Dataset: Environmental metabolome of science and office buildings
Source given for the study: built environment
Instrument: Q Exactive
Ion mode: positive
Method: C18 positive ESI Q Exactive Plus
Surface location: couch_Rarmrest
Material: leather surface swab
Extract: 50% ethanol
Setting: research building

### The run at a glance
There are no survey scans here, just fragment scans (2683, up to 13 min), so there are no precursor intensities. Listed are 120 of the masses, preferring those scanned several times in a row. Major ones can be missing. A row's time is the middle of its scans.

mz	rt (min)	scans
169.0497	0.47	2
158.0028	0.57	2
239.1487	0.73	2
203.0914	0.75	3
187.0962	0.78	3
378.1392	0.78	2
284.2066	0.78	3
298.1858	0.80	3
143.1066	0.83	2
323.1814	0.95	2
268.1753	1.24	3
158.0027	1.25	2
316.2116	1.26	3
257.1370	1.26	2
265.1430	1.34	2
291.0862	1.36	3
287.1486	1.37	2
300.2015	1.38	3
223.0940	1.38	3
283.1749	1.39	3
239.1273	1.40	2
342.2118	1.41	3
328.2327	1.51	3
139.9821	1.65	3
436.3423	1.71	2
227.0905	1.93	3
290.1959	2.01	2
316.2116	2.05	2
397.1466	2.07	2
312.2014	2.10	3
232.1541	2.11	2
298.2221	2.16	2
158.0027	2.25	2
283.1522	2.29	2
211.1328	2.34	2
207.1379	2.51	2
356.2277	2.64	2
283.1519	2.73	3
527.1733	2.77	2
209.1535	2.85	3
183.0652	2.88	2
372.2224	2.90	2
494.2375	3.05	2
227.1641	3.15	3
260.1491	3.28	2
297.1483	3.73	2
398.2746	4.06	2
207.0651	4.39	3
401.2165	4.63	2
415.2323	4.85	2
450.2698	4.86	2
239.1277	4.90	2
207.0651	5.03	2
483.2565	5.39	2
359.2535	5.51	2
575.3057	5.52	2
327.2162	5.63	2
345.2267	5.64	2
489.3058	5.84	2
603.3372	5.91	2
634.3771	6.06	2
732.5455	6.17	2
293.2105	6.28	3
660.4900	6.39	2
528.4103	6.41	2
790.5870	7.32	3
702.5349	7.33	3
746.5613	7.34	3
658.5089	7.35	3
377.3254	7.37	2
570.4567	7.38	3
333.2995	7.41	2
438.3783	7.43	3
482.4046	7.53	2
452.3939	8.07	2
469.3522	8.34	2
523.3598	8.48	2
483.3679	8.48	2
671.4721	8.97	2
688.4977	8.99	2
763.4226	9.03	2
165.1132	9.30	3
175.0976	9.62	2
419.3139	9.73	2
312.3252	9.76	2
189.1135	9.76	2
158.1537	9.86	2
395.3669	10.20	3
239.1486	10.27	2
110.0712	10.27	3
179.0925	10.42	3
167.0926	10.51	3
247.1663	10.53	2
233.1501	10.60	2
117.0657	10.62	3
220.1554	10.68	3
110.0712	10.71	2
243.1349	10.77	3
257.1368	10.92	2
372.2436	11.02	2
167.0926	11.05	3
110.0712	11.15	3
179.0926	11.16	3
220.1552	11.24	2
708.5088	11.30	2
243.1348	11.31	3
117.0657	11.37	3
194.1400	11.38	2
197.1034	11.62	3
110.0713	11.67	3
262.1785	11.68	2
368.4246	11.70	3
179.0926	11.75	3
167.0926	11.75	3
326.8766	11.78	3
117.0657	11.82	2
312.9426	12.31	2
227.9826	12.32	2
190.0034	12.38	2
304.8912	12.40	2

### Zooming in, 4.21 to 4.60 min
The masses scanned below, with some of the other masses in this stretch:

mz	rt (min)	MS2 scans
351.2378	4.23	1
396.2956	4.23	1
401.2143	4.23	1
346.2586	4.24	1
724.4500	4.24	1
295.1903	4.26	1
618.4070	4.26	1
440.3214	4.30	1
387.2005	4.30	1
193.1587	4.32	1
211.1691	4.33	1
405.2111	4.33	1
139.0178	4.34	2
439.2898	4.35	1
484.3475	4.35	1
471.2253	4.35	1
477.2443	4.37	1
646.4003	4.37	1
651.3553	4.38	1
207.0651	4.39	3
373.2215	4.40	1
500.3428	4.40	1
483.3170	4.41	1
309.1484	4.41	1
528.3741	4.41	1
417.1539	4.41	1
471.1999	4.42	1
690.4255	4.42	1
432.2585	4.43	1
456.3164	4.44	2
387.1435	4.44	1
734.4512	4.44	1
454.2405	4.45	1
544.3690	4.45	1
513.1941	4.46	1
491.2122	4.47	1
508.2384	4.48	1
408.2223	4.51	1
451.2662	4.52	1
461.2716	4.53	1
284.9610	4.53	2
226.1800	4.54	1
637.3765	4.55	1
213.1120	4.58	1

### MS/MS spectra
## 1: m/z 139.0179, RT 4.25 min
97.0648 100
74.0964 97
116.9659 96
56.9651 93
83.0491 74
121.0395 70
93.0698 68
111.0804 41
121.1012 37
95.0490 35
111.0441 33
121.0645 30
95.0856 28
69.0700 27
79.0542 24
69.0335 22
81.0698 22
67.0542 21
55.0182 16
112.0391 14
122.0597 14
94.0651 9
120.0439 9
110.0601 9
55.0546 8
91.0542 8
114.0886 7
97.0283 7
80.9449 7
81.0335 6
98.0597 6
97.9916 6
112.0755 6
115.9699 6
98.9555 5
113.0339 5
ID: By mass alone: 55.0546 C4H7+. No formula scored well. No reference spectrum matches.

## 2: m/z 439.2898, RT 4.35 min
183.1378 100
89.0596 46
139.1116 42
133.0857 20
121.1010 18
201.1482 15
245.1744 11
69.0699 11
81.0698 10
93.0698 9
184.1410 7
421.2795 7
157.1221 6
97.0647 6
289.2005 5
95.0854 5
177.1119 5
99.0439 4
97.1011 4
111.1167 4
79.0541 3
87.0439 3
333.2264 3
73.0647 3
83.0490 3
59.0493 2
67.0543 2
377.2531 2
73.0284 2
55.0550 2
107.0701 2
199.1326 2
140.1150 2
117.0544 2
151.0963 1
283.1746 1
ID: The ion is C21H43O9+. (p = 1.00). Likely class: Fatty Acyls.
Fragment ions:
- 421.2795 C21H41O8+ (loss of H2O)
- 289.2005 C15H29O5+
- 245.1744 C13H25O4+
- 201.1482 C11H21O3+
- 183.1378 C11H19O2+
- 177.1119 C8H17O4+
- 157.1221 C9H17O2+
- 139.1116 C9H15O+
- 133.0857 C6H13O3+
- 121.1010 C9H13+
- 99.0439 C5H7O2+
- 97.1011 C7H13+
- 97.0647 C6H9O+
- 95.0854 C7H11+
- 93.0698 C7H9+
- 89.0596 C4H9O2+
- 81.0698 C6H9+
- 69.0699 C5H9+

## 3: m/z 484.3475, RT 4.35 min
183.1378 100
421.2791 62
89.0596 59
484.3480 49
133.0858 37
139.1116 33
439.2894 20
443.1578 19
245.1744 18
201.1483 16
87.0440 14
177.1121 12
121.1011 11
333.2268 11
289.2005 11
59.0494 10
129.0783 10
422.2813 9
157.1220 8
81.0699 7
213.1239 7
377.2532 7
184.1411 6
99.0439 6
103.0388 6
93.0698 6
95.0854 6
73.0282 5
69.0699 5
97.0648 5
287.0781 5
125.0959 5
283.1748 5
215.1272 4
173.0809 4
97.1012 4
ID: Likely formula C23H46O9 ([M+NH4]+, ion C23H50NO9+). (p = 0.93). Likely class: Fatty Acyls.
Fragment ions:
- 484.3480 precursor
- 439.2894 C21H43O9+ (loss of C2H7N)
- 421.2791 C21H41O8+
- 283.1748 C12H27O7+
- 245.1744 C13H25O4+
- 215.1272 C11H19O4+
- 201.1483 C11H21O3+
- 183.1378 C11H19O2+
- 177.1121 C8H17O4+
- 173.0809 C8H13O4+
- 157.1220 C9H17O2+
- 139.1116 C9H15O+
- 133.0858 C6H13O3+
- 125.0959 C8H13O+
- 121.1011 C9H13+
- 103.0388 C4H7O3+
- 99.0439 C5H7O2+
- 97.1012 C7H13+
- 97.0648 C6H9O+
- 95.0854 C7H11+
- 93.0698 C7H9+
- 89.0596 C4H9O2+
- 87.0440 C4H7O2+
- 81.0699 C6H9+
- 73.0282 C3H5O2+
- 69.0699 C5H9+
- 59.0494 C3H7O+

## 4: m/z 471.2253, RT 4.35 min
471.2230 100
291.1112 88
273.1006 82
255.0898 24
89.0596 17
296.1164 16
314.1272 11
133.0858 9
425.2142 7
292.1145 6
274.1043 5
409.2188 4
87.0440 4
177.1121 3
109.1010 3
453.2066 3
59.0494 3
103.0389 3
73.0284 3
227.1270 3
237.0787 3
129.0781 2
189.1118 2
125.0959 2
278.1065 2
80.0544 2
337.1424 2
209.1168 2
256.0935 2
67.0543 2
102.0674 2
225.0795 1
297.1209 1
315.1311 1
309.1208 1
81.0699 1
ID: By mass alone: 133.0858 C6H13O3+, 89.0596 C4H9O2+. Often a marker: 89.0596 (polyethylene glycol unit); isomers are possible. No formula scored well. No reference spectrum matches.

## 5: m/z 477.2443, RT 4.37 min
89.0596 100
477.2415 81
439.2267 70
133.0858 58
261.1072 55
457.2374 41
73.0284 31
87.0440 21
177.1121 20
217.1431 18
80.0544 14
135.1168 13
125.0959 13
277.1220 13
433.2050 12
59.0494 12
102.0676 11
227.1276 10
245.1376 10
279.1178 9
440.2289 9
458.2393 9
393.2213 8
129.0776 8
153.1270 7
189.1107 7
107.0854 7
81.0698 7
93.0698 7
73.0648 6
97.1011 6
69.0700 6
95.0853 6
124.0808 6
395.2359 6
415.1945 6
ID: Losses from the precursor: HF to 457.2374. By mass alone: 153.1270 C10H17O+, 135.1168 C10H15+, 133.0858 C6H13O3+, 125.0959 C8H13O+, 107.0854 C8H11+, 97.1011 C7H13+, 95.0853 C7H11+, 93.0698 C7H9+, 89.0596 C4H9O2+, 87.0440 C4H7O2+, 81.0698 C6H9+, 73.0648 C4H9O+, 73.0284 C3H5O2+, 69.0700 C5H9+, 59.0494 C3H7O+. Often a marker: 133.0858 (polyethylene glycol unit), 89.0596 (polyethylene glycol unit); isomers are possible. Tentative formulas, best first: C21H37N2O10+ 0.32. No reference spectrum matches.

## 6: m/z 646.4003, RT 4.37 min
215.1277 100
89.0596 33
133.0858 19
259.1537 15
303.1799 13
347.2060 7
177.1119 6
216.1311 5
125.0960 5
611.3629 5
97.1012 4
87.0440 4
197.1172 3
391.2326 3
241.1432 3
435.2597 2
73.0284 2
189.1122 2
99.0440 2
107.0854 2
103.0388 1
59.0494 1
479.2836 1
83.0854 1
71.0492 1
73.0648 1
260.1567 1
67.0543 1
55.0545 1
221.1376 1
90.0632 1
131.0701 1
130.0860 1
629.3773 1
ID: Likely formula C29H56O14 ([M+NH4]+, ion C29H60NO14+). (p = 0.99).
Fragment ions:
- 611.3629 C29H55O13+ (loss of H2O + NH3)
- 347.2060 C17H31O7+
- 303.1799 C15H27O6+
- 259.1537 C13H23O5+
- 215.1277 C11H19O4+
- 177.1119 C8H17O4+
- 133.0858 C6H13O3+
- 125.0960 C8H13O+
- 97.1012 C7H13+
- 89.0596 C4H9O2+
- 87.0440 C4H7O2+
Possible structures for C29H56O14 [M+NH4]+ (probability):
- O=C(O)CCCCCCCC(=O)OCCOCCOCCOCCOCCOCCOCCOCCOCCOCCO (in silico) (0.16)
- none of these (0.84)

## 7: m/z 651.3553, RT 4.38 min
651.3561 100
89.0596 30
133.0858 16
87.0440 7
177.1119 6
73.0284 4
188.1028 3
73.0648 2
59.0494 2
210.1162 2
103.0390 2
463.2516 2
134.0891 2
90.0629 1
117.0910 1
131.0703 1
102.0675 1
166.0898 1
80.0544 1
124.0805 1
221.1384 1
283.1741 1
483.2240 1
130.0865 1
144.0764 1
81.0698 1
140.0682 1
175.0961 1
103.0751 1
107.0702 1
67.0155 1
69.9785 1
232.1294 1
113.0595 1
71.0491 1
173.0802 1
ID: Comes out with scan 6, and the two masses fit one molecule, C29H56O14, as [M+NH4]+ there and [M+Na]+ here. The ion is then C29H56NaO14+.
Fragment ions:
- 651.3561 precursor
- 177.1119 C8H17O4+
- 133.0858 C6H13O3+
- 131.0703 C6H11O3+
- 117.0910 C6H13O2+
- 103.0390 C4H7O3+
- 89.0596 C4H9O2+
- 87.0440 C4H7O2+
- 73.0648 C4H9O+
- 73.0284 C3H5O2+
- 59.0494 C3H7O+

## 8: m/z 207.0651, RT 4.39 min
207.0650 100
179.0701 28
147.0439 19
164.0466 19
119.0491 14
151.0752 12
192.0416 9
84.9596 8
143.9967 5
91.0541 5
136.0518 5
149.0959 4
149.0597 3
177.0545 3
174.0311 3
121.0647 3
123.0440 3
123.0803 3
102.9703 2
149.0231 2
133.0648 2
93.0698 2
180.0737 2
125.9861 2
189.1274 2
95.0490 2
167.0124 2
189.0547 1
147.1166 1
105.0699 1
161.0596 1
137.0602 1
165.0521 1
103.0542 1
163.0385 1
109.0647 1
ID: Likely formula C11H10O4 ([M+H]+, ion C11H11O4+). (p = 0.97).
Fragment ions:
- 207.0650 precursor
- 192.0416 C10H8O4+•
- 189.0547 C11H9O3+ (loss of H2O)
- 179.0701 C10H11O3+ (loss of CO)
- 177.0545 C10H9O3+ (loss of CH2O)
- 164.0466 C9H8O3+•
- 161.0596 C10H9O2+ (loss of CH2O2)
- 151.0752 C9H11O2+ (loss of C2O2)
- 149.0597 C9H9O2+ (loss of C2H2O2)
- 149.0231 C8H5O3+ (loss of C3H6O)
- 147.0439 C9H7O2+ (loss of C2H4O2)
- 137.0602 C8H9O2+ (loss of C3H2O2)
- 136.0518 C8H8O2+•
- 133.0648 C9H9O+ (loss of C2H2O3)
- 123.0803 C8H11O+ (loss of C3O3)
- 123.0440 C7H7O2+ (loss of C4H4O2)
- 121.0647 C8H9O+ (loss of C3H2O3)
- 119.0491 C8H7O+ (loss of C3H4O3)
- 105.0699 C8H9+
- 95.0490 C6H7O+
- 93.0698 C7H9+
- 91.0541 C7H7+

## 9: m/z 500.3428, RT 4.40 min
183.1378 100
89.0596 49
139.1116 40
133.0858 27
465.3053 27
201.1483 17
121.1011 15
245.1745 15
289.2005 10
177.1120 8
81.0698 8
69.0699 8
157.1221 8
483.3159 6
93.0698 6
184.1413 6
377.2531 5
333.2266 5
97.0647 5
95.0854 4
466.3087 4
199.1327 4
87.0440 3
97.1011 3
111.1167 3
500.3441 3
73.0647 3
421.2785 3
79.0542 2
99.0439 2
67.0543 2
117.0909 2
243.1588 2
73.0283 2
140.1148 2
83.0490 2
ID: Likely formula C23H46O10 ([M+NH4]+, ion C23H50NO10+). (p = 0.99).
Fragment ions:
- 500.3441 precursor
- 483.3159 C23H47O10+ (loss of NH3)
- 465.3053 C23H45O9+ (loss of H2O + NH3)
- 245.1745 C13H25O4+
- 201.1483 C11H21O3+
- 183.1378 C11H19O2+
- 177.1120 C8H17O4+
- 157.1221 C9H17O2+
- 139.1116 C9H15O+
- 133.0858 C6H13O3+
- 121.1011 C9H13+
- 97.0647 C6H9O+
- 95.0854 C7H11+
- 93.0698 C7H9+
- 89.0596 C4H9O2+
- 81.0698 C6H9+
- 69.0699 C5H9+

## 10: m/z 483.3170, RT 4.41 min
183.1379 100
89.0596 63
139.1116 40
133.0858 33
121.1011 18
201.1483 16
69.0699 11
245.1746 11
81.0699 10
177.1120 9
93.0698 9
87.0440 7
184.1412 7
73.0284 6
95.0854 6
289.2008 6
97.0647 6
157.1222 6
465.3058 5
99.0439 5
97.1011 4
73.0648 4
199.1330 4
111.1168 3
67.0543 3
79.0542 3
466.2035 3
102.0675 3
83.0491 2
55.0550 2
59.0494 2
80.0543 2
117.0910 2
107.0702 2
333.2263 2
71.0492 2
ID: Comes out with scan 9, and together they fit one molecule, C23H46O10, as [M+NH4]+ there and [M+H]+ here. So this ion is probably C23H47O10+.
Fragment ions:
- 465.3058 C23H45O9+ (loss of H2O)
- 289.2008 C15H29O5+
- 245.1746 C13H25O4+
- 201.1483 C11H21O3+
- 183.1379 C11H19O2+
- 177.1120 C8H17O4+
- 157.1222 C9H17O2+
- 139.1116 C9H15O+
- 133.0858 C6H13O3+
- 121.1011 C9H13+
- 99.0439 C5H7O2+
- 97.1011 C7H13+
- 97.0647 C6H9O+
- 95.0854 C7H11+
- 93.0698 C7H9+
- 89.0596 C4H9O2+
- 87.0440 C4H7O2+
- 81.0699 C6H9+
- 73.0284 C3H5O2+
- 69.0699 C5H9+

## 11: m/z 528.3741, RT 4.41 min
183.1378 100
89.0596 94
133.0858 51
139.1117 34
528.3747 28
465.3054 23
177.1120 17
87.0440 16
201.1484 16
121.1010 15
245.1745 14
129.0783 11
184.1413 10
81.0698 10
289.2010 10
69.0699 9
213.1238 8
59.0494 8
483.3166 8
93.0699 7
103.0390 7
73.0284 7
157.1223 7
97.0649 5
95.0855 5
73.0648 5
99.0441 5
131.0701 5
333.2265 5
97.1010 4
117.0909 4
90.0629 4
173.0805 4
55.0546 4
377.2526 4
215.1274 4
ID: Likely formula C25H50O10 ([M+NH4]+, ion C25H54NO10+). (p = 0.84).
Fragment ions:
- 528.3747 precursor
- 483.3166 C23H47O10+ (loss of C2H7N)
- 465.3054 C23H45O9+
- 289.2010 C15H29O5+
- 245.1745 C13H25O4+
- 215.1274 C11H19O4+
- 201.1484 C11H21O3+
- 183.1378 C11H19O2+
- 177.1120 C8H17O4+
- 173.0805 C8H13O4+
- 157.1223 C9H17O2+
- 139.1117 C9H15O+
- 133.0858 C6H13O3+
- 131.0701 C6H11O3+
- 121.1010 C9H13+
- 117.0909 C6H13O2+
- 103.0390 C4H7O3+
- 99.0441 C5H7O2+
- 97.1010 C7H13+
- 97.0649 C6H9O+
- 95.0855 C7H11+
- 93.0699 C7H9+
- 89.0596 C4H9O2+
- 87.0440 C4H7O2+
- 81.0698 C6H9+
- 73.0648 C4H9O+
- 73.0284 C3H5O2+
- 69.0699 C5H9+
- 59.0494 C3H7O+
- 55.0546 C4H7+

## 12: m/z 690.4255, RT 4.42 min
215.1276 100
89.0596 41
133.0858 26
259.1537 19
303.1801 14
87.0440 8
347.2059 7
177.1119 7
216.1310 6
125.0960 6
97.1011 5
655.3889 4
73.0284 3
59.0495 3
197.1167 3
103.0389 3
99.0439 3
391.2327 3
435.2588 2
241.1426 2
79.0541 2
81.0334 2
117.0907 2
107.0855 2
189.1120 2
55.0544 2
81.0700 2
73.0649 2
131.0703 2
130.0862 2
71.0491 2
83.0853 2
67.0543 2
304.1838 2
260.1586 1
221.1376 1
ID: Likely formula C31H60O15 ([M+NH4]+, ion C31H64NO15+). (p = 0.96).
Fragment ions:
- 655.3889 C31H59O14+ (loss of H2O + NH3)
- 347.2059 C17H31O7+
- 303.1801 C15H27O6+
- 259.1537 C13H23O5+
- 215.1276 C11H19O4+
- 177.1119 C8H17O4+
- 133.0858 C6H13O3+
- 125.0960 C8H13O+
- 97.1011 C7H13+
- 89.0596 C4H9O2+
- 87.0440 C4H7O2+
Possible structures for C31H60O15 [M+NH4]+ (probability):
- O=C(O)CCCCCCCC(=O)OCCOCCOCCOCCOCCOCCOCCOCCOCCOCCOCCO (in silico) (0.20)
- none of these (0.80)

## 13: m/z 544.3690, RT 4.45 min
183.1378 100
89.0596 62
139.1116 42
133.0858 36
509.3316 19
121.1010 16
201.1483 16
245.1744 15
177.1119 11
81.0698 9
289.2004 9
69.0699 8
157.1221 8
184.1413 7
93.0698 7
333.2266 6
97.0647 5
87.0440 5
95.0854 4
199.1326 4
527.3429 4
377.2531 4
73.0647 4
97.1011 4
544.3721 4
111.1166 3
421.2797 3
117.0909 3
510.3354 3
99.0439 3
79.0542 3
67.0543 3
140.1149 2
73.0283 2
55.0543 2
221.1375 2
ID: Likely formula C25H50O11 ([M+NH4]+, ion C25H54NO11+). (p = 0.99).
Fragment ions:
- 544.3721 precursor
- 527.3429 C25H51O11+ (loss of NH3)
- 509.3316 C25H49O10+ (loss of H2O + NH3)
- 289.2004 C15H29O5+
- 245.1744 C13H25O4+
- 201.1483 C11H21O3+
- 199.1326 C11H19O3+
- 183.1378 C11H19O2+
- 177.1119 C8H17O4+
- 157.1221 C9H17O2+
- 139.1116 C9H15O+
- 133.0858 C6H13O3+
- 121.1010 C9H13+
- 97.0647 C6H9O+
- 95.0854 C7H11+
- 93.0698 C7H9+
- 89.0596 C4H9O2+
- 87.0440 C4H7O2+
- 81.0698 C6H9+
- 73.0647 C4H9O+
- 69.0699 C5H9+

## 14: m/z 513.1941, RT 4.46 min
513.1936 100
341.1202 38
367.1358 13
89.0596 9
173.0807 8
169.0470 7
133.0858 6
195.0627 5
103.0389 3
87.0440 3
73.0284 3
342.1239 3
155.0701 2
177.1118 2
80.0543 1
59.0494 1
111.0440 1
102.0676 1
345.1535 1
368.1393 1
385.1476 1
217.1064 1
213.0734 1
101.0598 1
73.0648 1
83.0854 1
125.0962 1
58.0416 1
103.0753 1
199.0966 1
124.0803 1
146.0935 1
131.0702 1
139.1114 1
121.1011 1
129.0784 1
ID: Likely formula C22H34O12 ([M+Na]+, ion C22H34NaO12+). (p = 0.92). Likely class: Carboxylic acids and derivatives.
Fragment ions:
- 513.1936 precursor
- 367.1358 C16H24NaO8+
- 341.1202 C14H22NaO8+
- 195.0627 C8H12NaO4+
- 177.1118 C8H17O4+
- 173.0807 C8H13O4+
- 169.0470 C6H10NaO4+
- 155.0701 C8H11O3+
- 133.0858 C6H13O3+
- 103.0389 C4H7O3+
- 89.0596 C4H9O2+
- 87.0440 C4H7O2+
- 73.0284 C3H5O2+
Possible structures for C22H34O12 [M+Na]+ (probability):
- O=C(O)CCCCC(=O)OCCOC(=O)CCCCC(=O)OCCOC(=O)CCCCC(=O)O (in silico) (0.13)
- none of these (0.87)

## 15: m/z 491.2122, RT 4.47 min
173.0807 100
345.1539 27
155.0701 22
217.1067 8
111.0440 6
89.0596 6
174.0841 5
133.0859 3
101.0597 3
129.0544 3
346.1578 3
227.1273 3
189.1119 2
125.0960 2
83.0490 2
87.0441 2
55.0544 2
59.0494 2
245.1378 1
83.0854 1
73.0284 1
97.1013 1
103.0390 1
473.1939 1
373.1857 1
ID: Comes out with scan 14, and together they fit one molecule, C22H34O12, as [M+Na]+ there and [M+H]+ here. That would make the ion C22H35O12+.
Fragment ions:
- 345.1539 C16H25O8+
- 217.1067 C10H17O5+
- 173.0807 C8H13O4+
- 155.0701 C8H11O3+
- 111.0440 C6H7O2+
- 89.0596 C4H9O2+

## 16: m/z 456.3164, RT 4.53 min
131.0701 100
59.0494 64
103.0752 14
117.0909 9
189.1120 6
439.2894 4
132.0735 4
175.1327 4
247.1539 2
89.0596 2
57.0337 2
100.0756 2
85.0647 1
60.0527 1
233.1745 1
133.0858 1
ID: Likely formula C21H42O9 ([M+NH4]+, ion C21H46NO9+). (p = 0.99). Likely class: Organooxygen compounds.
Fragment ions:
- 189.1120 C9H17O4+
- 131.0701 C6H11O3+
- 117.0909 C6H13O2+
- 103.0752 C5H11O2+
- 59.0494 C3H7O+
Possible structures for C21H42O9 [M+NH4]+ (probability):
- CC(O)COC(C)COC(C)COC(C)COC(C)COC(C)COC(C)C(=O)O (in silico) (0.15)
- CC(O)COC(C)COC(C)COC(C)COC(C)COC(C)COCCC(=O)O (0.05)
- none of these (0.80)

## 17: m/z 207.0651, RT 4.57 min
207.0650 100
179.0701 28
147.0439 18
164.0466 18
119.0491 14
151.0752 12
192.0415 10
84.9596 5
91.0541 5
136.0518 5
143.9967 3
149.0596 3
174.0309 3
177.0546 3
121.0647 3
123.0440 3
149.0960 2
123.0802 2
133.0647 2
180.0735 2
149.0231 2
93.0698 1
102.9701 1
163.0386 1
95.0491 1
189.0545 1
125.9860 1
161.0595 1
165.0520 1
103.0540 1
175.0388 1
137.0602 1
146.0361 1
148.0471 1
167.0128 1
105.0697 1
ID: Likely formula C11H10O4 ([M+H]+, ion C11H11O4+). (p = 0.97).
Fragment ions:
- 207.0650 precursor
- 192.0415 C10H8O4+•
- 189.0545 C11H9O3+ (loss of H2O)
- 179.0701 C10H11O3+ (loss of CO)
- 177.0546 C10H9O3+ (loss of CH2O)
- 174.0309 C10H6O3+•
- 164.0466 C9H8O3+•
- 163.0386 C9H7O3+ (loss of C2H4O)
- 151.0752 C9H11O2+ (loss of C2O2)
- 149.0596 C9H9O2+ (loss of C2H2O2)
- 149.0231 C8H5O3+ (loss of C3H6O)
- 147.0439 C9H7O2+ (loss of C2H4O2)
- 136.0518 C8H8O2+•
- 133.0647 C9H9O+ (loss of C2H2O3)
- 123.0802 C8H11O+ (loss of C3O3)
- 123.0440 C7H7O2+ (loss of C4H4O2)
- 121.0647 C8H9O+ (loss of C3H2O3)
- 119.0491 C8H7O+ (loss of C3H4O3)
- 95.0491 C6H7O+
- 93.0698 C7H9+
- 91.0541 C7H7+

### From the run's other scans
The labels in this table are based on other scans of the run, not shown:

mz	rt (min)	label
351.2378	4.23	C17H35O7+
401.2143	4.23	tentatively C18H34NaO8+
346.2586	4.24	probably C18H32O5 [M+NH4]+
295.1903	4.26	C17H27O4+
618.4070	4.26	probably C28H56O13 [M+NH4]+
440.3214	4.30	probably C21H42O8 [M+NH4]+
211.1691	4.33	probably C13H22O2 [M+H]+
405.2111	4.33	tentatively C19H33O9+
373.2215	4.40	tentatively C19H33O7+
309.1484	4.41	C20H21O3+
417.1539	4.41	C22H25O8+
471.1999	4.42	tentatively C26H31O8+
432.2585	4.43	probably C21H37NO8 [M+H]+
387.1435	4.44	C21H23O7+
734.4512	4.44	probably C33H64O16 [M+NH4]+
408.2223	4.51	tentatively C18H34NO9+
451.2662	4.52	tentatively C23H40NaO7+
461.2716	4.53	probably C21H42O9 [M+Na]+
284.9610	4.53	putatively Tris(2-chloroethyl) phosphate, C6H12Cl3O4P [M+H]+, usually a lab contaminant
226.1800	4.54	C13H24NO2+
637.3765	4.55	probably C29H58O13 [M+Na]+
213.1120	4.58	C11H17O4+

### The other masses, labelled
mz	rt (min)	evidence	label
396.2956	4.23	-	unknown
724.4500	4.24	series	likely a PEG-type polymer or detergent, one of a series 44.026 Da apart in neutral mass
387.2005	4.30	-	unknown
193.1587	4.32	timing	probably [M+H-H2O]+ of the molecule that gives 211.1691 (C13H22O2)
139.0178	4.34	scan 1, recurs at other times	unknown (perhaps background, or a peak's tail)
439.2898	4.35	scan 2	C21H43O9+
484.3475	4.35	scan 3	probably C23H46O9 [M+NH4]+
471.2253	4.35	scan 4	unknown
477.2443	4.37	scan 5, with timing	probably [M+K]+ of the molecule that gives 456.3164 (C21H42O9), in a PEG-type series, so probably a contaminant
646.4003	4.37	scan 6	probably C29H56O14 [M+NH4]+
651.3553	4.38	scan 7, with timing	probably [M+Na]+ of the molecule that gives 646.4003 (C29H56O14)
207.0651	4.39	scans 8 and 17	probably C11H10O4 [M+H]+
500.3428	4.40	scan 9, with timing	probably [M+NH4]+ of the molecule that gives 483.3170 (C23H46O10)
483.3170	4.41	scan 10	probably C23H46O10 [M+H]+
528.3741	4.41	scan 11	probably C25H50O10 [M+NH4]+
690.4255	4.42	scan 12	probably C31H60O15 [M+NH4]+
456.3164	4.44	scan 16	probably C21H42O9 [M+NH4]+, in a PEG-type series, so probably a contaminant
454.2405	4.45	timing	probably [M+Na]+ of the molecule that gives 432.2585 (C21H37NO8)
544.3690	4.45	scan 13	probably C25H50O11 [M+NH4]+, in a PEG-type series, so probably a contaminant
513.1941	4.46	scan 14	probably C22H34O12 [M+Na]+
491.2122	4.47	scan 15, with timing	probably [M+H]+ of the molecule that gives 513.1941 (C22H34O12)
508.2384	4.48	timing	probably [M+NH4]+ of the molecule that gives 513.1941 (C22H34O12)

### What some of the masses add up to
- At 4.33 min, 2 masses probably come from one molecule, C13H22O2: 211.1691 [M+H]+ and 193.1587 [M+H-H2O]+.
- At 4.37 min, 2 masses probably come from one molecule, C29H56O14: 646.4003 [M+NH4]+ and 651.3553 [M+Na]+.
- At 4.41 min, 2 masses probably come from one molecule, C23H46O10: 483.3170 [M+H]+ and 500.3428 [M+NH4]+.
- At 4.43 min, 2 masses probably come from one molecule, C21H37NO8: 432.2585 [M+H]+ and 454.2405 [M+Na]+.
- At 4.44 min, 2 masses probably come from one molecule, C21H42O9, in a PEG-type series, so probably a contaminant: 456.3164 [M+NH4]+ and 477.2443 [M+K]+.
- At 4.46 min, 3 masses probably come from one molecule, C22H34O12: 513.1941 [M+Na]+, 491.2122 [M+H]+ and 508.2384 [M+NH4]+.